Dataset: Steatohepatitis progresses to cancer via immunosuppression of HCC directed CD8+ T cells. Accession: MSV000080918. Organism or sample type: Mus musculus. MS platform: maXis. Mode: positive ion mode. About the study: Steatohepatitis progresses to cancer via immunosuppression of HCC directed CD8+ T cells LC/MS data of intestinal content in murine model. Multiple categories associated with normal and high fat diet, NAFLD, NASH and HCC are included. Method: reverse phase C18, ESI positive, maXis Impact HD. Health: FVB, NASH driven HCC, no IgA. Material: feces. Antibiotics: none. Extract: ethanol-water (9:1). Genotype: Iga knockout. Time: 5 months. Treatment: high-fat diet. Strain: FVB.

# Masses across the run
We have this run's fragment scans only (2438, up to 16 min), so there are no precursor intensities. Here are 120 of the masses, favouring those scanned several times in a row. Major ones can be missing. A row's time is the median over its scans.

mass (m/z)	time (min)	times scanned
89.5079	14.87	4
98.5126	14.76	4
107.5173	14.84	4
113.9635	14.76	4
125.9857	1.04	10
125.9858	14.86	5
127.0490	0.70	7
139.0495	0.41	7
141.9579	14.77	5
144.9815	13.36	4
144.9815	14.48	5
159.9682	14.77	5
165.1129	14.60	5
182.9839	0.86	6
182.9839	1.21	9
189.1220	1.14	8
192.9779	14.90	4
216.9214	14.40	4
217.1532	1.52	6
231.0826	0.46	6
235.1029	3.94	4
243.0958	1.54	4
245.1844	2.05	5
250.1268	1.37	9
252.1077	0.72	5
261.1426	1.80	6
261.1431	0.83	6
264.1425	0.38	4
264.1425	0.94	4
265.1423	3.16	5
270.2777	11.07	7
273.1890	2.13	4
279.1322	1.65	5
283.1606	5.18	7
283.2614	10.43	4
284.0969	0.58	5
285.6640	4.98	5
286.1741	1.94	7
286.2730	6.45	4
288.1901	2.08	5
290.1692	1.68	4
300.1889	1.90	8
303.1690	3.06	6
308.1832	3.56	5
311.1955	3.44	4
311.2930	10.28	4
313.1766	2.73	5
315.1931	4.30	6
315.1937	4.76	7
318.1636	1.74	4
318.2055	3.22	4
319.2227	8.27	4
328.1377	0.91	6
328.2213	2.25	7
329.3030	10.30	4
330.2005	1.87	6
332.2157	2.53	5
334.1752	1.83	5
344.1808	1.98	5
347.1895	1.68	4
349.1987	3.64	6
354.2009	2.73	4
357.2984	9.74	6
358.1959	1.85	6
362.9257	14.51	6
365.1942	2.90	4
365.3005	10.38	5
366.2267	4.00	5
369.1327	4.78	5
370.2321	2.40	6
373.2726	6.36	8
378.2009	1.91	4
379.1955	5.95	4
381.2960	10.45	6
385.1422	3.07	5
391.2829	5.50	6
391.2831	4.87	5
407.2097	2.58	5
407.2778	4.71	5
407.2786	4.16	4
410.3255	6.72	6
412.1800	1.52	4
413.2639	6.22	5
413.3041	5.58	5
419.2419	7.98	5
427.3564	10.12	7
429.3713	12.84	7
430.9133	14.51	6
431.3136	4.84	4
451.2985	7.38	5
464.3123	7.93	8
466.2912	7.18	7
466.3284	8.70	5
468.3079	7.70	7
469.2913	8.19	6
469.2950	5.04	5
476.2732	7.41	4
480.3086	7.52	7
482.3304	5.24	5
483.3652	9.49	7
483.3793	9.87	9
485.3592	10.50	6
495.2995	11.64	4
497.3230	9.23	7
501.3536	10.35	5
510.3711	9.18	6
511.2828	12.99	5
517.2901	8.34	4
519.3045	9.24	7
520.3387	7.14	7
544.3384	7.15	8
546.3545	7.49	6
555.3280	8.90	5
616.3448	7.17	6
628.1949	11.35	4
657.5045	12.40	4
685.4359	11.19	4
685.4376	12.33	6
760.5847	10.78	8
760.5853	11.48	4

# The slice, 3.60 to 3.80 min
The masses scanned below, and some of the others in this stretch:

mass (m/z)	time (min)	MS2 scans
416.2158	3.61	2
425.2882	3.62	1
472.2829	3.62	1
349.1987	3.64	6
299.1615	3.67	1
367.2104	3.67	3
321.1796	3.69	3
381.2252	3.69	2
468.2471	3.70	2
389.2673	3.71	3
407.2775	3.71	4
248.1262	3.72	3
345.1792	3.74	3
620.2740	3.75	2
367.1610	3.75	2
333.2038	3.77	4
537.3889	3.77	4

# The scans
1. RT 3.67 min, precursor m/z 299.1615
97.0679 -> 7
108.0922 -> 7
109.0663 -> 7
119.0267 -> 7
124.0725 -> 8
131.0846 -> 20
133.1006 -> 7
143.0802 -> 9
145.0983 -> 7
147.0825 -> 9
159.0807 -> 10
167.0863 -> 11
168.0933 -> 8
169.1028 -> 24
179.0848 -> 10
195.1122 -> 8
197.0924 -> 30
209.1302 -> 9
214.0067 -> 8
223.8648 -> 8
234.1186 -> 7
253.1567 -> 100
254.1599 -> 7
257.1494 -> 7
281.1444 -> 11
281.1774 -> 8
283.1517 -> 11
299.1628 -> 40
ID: Ion formula probably C19H23O3+. Confidence 0.59.
Annotated peaks: 299.1628: precursor; 253.1567: C18H21O+ loss of CH2O2; 209.1302: C16H17+ loss of C3H6O3; 179.0848: C14H11+; 167.0863: C13H11+; 159.0807: C11H11O+; 133.1006: C10H13+; 131.0846: C10H11+

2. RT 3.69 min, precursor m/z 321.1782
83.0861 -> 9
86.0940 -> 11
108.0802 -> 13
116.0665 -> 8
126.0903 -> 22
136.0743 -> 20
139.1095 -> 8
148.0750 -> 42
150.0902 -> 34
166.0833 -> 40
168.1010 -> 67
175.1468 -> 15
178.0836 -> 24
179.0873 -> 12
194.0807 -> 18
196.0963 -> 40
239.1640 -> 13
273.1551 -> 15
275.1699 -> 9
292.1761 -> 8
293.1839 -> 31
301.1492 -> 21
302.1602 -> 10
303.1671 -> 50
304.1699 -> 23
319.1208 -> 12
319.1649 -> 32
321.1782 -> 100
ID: Ion C17H25N2O4+, likely [M+H]+ of C17H24N2O4; structure open. Confidence 0.94.
Annotated peaks: 321.1782: precursor; 303.1671: C17H23N2O3+ loss of H2O; 293.1839: C16H25N2O3+ loss of CO; 239.1640: C14H23O3+ loss of C3H2N2O; 196.0963: C10H14NO3+; 194.0807: C10H12NO3+; 175.1468: C13H19+; 168.1010: C9H14NO2+; 150.0902: C9H12NO+; 148.0750: C9H10NO+; 136.0743: C8H10NO+; 126.0903: C7H12NO+; 108.0802: C7H10N+; 83.0861: C6H11+

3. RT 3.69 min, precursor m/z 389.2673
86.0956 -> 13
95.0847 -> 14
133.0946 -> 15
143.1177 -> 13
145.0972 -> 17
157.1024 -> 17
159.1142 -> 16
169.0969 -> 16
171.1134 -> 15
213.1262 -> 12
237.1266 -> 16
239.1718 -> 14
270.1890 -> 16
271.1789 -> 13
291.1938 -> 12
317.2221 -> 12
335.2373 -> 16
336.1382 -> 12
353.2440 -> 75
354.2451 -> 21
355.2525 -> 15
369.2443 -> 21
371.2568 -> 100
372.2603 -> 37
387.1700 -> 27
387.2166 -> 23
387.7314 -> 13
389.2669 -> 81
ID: Precursor loses H2O to 371.2568, 2 H2O to 353.2440, 3 H2O to 335.2373. Small ions: 86.0956 C5H12N+.

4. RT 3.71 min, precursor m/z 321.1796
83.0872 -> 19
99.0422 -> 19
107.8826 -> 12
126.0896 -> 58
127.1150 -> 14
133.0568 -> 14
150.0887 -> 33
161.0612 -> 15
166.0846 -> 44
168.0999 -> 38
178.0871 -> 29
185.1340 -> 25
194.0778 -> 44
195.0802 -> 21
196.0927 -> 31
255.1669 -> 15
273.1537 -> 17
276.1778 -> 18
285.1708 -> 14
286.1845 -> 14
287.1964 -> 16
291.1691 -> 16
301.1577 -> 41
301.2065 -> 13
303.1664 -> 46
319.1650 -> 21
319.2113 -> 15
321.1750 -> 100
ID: Precursor loses CH2O to 291.1691. Candidate ion formulas, none certain: C17H25N2O4+ 0.75. Top candidate: [M+H]+ of C17H24N2O4. Assuming C17H25N2O4+: peaks explained: 303.1664 C17H23N2O3+, 291.1691 C16H23N2O3+, 255.1669 C13H23N2O3+, 178.0871 C10H12NO2+, 168.0999 C9H14NO2+, 166.0846 C9H12NO2+, 126.0896 C7H12NO+, 99.0422 C5H7O2+.

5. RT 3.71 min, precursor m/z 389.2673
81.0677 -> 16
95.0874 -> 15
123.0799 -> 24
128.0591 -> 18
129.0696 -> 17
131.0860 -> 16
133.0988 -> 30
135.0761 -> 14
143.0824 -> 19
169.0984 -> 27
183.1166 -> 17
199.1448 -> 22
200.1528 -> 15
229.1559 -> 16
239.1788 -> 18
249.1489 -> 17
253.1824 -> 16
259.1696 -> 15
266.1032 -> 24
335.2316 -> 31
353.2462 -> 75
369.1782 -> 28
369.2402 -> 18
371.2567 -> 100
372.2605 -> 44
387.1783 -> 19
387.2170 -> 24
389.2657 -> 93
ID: Ion formula C24H37O4+; adduct and structure open.

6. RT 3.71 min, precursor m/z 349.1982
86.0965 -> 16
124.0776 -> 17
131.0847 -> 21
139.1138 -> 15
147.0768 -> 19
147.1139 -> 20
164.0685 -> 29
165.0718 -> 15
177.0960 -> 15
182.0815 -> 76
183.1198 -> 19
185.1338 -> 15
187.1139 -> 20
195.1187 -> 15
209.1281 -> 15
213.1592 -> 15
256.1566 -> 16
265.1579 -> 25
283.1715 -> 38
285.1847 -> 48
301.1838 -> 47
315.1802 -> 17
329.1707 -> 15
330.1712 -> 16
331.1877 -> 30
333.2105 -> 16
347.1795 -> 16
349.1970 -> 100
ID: Precursor loses H2O to 331.1877, CH2O2 + H2O to 285.1847. Small ions: 86.0965 C5H12N+. Commonly read as 86.0965 (leucine or isoleucine immonium), though other structures fit.

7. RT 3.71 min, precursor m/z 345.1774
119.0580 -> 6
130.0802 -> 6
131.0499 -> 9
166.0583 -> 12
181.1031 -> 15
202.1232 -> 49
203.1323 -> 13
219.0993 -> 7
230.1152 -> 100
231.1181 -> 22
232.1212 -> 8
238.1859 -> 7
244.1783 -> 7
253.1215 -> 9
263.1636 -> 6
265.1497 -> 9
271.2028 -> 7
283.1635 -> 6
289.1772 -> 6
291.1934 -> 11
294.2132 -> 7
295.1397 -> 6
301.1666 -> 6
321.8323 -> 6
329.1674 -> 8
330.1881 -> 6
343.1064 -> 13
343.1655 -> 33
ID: Ion formula probably C19H25N2O4+. This scan alone may not settle the call. Confidence 0.81.
Annotated peaks: 289.1772: C18H25O3+ loss of CN2O; 263.1636: C16H23O3+ loss of C3H2N2O; 253.1215: C17H17O2+ loss of C2H8N2O2; 230.1152: C14H16NO2+; 219.0993: C13H15O3+; 202.1232: C13H16NO+; 131.0499: C9H7O+
Structure candidates for C19H24N2O4 [M+H]+, most likely first: CC(C)C(NC(=O)C=Cc1ccccc1)C(=O)N1CCCC1C(=O)O (0.12); O=C(O)C1CCCN1C(=O)C1CCCN1C(=O)CCc1ccccc1 (in silico) (0.05); not listed (0.83)

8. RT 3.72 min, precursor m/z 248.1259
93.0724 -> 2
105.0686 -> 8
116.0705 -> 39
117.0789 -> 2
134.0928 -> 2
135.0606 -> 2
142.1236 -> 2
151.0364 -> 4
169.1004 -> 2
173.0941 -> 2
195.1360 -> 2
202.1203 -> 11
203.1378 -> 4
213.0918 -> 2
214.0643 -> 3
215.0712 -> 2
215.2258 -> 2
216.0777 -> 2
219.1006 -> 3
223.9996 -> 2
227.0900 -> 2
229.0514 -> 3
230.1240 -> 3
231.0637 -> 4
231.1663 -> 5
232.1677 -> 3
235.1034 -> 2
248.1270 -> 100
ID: Ion C14H18NO3+, likely [M+H]+ of C14H17NO3; structure open. Confidence 0.79. Likely class: Carboxylic acids and derivatives.
Annotated peaks: 248.1270: precursor; 219.1006: C13H15O3+ loss of CH3N; 213.0918: C14H13O2+ loss of H2O + NH3; 202.1203: C13H16NO+ loss of CH2O2; 173.0941: C12H13O+ loss of C2H5NO2; 169.1004: C13H13+ loss of CH5NO3; 116.0705: C5H10NO2+; 105.0686: C8H9+

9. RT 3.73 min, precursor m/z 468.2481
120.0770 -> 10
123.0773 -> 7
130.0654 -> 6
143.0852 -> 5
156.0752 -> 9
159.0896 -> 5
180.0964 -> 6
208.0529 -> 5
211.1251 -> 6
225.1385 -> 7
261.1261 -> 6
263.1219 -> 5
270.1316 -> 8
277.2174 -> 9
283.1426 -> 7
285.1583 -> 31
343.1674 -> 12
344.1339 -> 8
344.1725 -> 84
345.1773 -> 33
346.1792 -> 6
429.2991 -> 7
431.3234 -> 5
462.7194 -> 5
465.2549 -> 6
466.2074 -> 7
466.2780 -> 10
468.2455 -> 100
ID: Small ions: 143.0852 C11H11+, 130.0654 C9H8N+. Candidate ion formulas, none certain: C26H34N3O5+ 0.18.

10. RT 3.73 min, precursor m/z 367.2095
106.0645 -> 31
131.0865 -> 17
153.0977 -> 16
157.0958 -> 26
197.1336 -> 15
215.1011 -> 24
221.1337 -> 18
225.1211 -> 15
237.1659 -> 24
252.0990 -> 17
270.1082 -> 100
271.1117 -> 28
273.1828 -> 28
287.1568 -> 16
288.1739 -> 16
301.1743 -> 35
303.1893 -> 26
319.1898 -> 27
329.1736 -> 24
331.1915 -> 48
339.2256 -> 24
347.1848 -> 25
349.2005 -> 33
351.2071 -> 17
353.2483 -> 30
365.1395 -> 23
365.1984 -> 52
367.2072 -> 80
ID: Ion formula probably C20H31O6+.

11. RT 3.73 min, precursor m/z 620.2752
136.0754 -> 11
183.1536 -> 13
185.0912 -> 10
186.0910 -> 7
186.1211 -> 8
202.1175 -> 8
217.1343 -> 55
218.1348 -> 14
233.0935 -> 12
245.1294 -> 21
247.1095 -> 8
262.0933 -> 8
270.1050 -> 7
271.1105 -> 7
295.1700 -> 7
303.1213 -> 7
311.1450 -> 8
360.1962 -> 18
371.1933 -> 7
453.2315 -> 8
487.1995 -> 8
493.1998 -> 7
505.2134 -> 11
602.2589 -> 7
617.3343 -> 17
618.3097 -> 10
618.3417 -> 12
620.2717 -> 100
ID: Ion C29H42N5O8S+, likely [M+H]+ of C29H41N5O8S; structure open. Confidence 0.91. Likely class: Polypeptides. This scan alone may not settle the call.
Annotated peaks: 620.2717: precursor; 602.2589: C29H40N5O7S+ loss of H2O; 202.1175: C8H16N3O3+; 186.0910: C12H12NO+; 185.0912: C8H13N2O3+; 136.0754: C8H10NO+
Structure candidates for C29H41N5O8S [M+H]+, most likely first: CSCCC(NC(=O)C(N)CCC(=O)O)C(=O)N1CCCC1C(=O)NC(Cc1ccccc1)C(=O)N1CCCC1C(=O)O (in silico) (0.21); not listed (0.79)

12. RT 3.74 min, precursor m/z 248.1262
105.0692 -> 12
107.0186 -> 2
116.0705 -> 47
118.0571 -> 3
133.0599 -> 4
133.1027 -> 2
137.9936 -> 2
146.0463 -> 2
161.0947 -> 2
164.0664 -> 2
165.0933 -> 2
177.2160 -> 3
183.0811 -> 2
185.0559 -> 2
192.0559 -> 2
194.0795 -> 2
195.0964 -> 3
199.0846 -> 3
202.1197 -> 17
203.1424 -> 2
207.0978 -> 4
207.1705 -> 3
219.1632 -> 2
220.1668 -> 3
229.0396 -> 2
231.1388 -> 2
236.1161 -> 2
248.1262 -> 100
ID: Likely 1-(3-phenylpropanoyl)pyrrolidine-2-carboxylic acid, O=C(O)C1CCCN1C(=O)CCc1ccccc1 or a close isomer (C14H17NO3, [M+H]+). Confidence 0.75.
Annotated peaks: 248.1262: precursor; 194.0795: C10H12NO3+ loss of C4H6; 183.0811: C13H11O+; 116.0705: C5H10NO2+; 105.0692: C8H9+
Structure candidates for C14H17NO3 [M+H]+, most likely first: 1-(3-phenylpropanoyl)pyrrolidine-2-carboxylic acid, O=C(O)C1CCCN1C(=O)CCc1ccccc1 (0.43); not listed (0.57)

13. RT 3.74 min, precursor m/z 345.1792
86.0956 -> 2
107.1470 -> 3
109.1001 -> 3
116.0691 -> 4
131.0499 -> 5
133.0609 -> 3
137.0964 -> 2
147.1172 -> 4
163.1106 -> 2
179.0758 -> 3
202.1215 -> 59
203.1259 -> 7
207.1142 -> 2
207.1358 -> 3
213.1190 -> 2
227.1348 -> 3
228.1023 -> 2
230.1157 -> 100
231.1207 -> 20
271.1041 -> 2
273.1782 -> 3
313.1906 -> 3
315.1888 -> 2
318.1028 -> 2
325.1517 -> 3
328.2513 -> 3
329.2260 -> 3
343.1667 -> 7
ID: Ion C19H25N2O4+, likely [M+H]+ of C19H24N2O4; structure open. Confidence 0.71.
Annotated peaks: 230.1157: C14H16NO2+; 202.1215: C13H16NO+; 131.0499: C9H7O+
Structure candidates for C19H24N2O4 [M+H]+, most likely first: CC(C)C(NC(=O)C=Cc1ccccc1)C(=O)N1CCCC1C(=O)O (0.16); O=C(O)C1CCCN1C(=O)C1CCCN1C(=O)CCc1ccccc1 (in silico) (0.07); not listed (0.77)

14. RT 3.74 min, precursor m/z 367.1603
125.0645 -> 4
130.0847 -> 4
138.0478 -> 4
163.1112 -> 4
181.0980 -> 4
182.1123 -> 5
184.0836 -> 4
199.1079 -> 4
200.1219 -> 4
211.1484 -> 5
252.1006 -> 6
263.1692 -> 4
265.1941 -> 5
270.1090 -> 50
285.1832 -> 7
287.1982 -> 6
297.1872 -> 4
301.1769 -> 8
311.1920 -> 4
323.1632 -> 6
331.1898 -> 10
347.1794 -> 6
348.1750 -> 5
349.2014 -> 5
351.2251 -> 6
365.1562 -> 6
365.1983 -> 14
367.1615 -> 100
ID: Elutes with scan 13, and together they fit one molecule, C19H24N2O4, as [M+H]+ there and [M+Na]+ here. The ion is then C19H24N2NaO4+.

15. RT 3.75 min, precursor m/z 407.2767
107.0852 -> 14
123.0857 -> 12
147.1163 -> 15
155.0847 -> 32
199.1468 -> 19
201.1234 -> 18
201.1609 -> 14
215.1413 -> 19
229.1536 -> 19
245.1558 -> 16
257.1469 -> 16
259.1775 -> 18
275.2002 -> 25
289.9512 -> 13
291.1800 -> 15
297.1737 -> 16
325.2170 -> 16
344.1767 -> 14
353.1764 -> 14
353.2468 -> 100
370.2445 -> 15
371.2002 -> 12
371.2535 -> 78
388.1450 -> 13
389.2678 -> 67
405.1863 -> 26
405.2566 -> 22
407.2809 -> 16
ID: Ion formula C24H39O5+; adduct and structure open. Confidence 0.99.
Annotated peaks: 407.2809: precursor; 389.2678: C24H37O4+ loss of H2O; 371.2535: C24H35O3+ loss of 2 H2O; 353.2468: C24H33O2+ loss of 3 H2O; 325.2170: C22H29O2+; 275.2002: C18H27O2+; 215.1413: C15H19O+; 199.1468: C15H19+; 155.0847: C12H11+; 147.1163: C11H15+; 107.0852: C8H11+

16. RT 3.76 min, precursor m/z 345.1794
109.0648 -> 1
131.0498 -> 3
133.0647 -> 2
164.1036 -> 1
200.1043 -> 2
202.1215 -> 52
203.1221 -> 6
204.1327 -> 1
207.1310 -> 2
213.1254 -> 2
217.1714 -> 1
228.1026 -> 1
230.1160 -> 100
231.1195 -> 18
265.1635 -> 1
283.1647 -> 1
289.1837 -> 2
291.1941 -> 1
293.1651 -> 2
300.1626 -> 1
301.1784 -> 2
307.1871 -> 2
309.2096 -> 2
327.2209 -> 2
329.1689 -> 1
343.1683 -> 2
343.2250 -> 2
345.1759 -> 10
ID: Ion C19H25N2O4+, likely [M+H]+ of C19H24N2O4; structure open. Confidence 0.73.
Annotated peaks: 345.1759: precursor; 230.1160: C14H16NO2+; 202.1215: C13H16NO+
Structure candidates for C19H24N2O4 [M+H]+, most likely first: CC(C)C(NC(=O)C=Cc1ccccc1)C(=O)N1CCCC1C(=O)O (0.16); O=C(O)C1CCCN1C(=O)C1CCCN1C(=O)CCc1ccccc1 (in silico) (0.07); not listed (0.77)

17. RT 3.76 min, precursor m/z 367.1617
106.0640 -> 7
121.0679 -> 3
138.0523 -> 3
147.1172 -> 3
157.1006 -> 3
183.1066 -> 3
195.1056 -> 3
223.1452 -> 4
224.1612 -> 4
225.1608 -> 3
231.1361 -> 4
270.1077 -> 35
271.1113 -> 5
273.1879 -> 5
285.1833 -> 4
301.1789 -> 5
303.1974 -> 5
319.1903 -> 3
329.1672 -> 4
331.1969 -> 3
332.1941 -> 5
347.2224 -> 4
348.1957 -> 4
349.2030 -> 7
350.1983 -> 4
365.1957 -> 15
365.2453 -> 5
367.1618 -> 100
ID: Comes out with scan 13, and the two masses fit one molecule, C19H24N2O4, as [M+H]+ there and [M+Na]+ here. That would make the ion C19H24N2NaO4+.

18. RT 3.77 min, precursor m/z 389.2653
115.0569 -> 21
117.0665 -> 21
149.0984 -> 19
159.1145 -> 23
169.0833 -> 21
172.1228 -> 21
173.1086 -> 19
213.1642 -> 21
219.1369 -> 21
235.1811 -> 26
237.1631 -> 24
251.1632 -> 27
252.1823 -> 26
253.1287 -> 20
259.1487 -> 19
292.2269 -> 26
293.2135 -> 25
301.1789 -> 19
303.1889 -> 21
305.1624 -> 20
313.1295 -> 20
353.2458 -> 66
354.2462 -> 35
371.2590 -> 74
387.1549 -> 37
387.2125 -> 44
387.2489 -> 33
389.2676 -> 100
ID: Ion formula C24H37O4+; adduct and structure open. This scan alone may not settle the call. Much of the strong signal is not assigned to this ion.

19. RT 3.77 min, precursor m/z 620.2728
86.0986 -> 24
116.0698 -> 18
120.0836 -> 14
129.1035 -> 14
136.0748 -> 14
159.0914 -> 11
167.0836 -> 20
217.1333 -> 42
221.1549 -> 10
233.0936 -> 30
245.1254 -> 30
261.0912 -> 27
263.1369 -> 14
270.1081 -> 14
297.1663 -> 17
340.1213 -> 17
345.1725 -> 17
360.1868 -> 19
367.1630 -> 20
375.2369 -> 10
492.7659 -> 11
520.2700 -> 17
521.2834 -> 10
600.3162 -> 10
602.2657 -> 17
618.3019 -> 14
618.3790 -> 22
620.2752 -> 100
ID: Ion C29H42N5O8S+, likely [M+H]+ of C29H41N5O8S; structure open. This scan alone may not settle the call. Confidence 0.92.
Annotated peaks: 620.2752: precursor; 602.2657: C29H40N5O7S+ loss of H2O; 521.2834: C27H41N2O8+ loss of C2HN3S; 270.1081: C11H16N3O5+; 263.1369: C14H19N2O3+; 217.1333: C13H17N2O+; 159.0914: C10H11N2+; 136.0748: C8H10NO+; 120.0836: C5H14NS+; 116.0698: C5H10NO2+
Structure candidates for C29H41N5O8S [M+H]+, most likely first: CSCCC(NC(=O)C(N)CCC(=O)O)C(=O)N1CCCC1C(=O)NC(Cc1ccccc1)C(=O)N1CCCC1C(=O)O (in silico) (0.21); not listed (0.79)

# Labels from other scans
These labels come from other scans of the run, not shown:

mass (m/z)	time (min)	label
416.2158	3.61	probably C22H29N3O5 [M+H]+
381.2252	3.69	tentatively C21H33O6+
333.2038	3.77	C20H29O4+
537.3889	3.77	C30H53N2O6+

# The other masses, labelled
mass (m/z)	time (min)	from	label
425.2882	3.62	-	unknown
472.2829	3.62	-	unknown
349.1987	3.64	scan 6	unknown
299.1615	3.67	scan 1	tentatively C19H23O3+
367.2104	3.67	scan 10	tentatively C20H31O6+
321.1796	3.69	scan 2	probably C17H24N2O4 [M+H]+
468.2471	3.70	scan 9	unknown
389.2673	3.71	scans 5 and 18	probably C24H37O4+
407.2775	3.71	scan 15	C24H39O5+
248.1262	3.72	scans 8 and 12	likely 1-(3-phenylpropanoyl)pyrrolidine-2-carboxylic acid or an isomer, C14H17NO3 [M+H]+
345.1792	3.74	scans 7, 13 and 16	probably C19H24N2O4 [M+H]+
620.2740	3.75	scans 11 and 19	probably C29H41N5O8S [M+H]+
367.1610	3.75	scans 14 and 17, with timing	probably [M+Na]+ of the molecule that gives 345.1792 (C19H24N2O4)

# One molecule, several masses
- At 3.74 min, 2 masses probably come from one molecule, C19H24N2O4: 345.1792 [M+H]+ and 367.1610 [M+Na]+.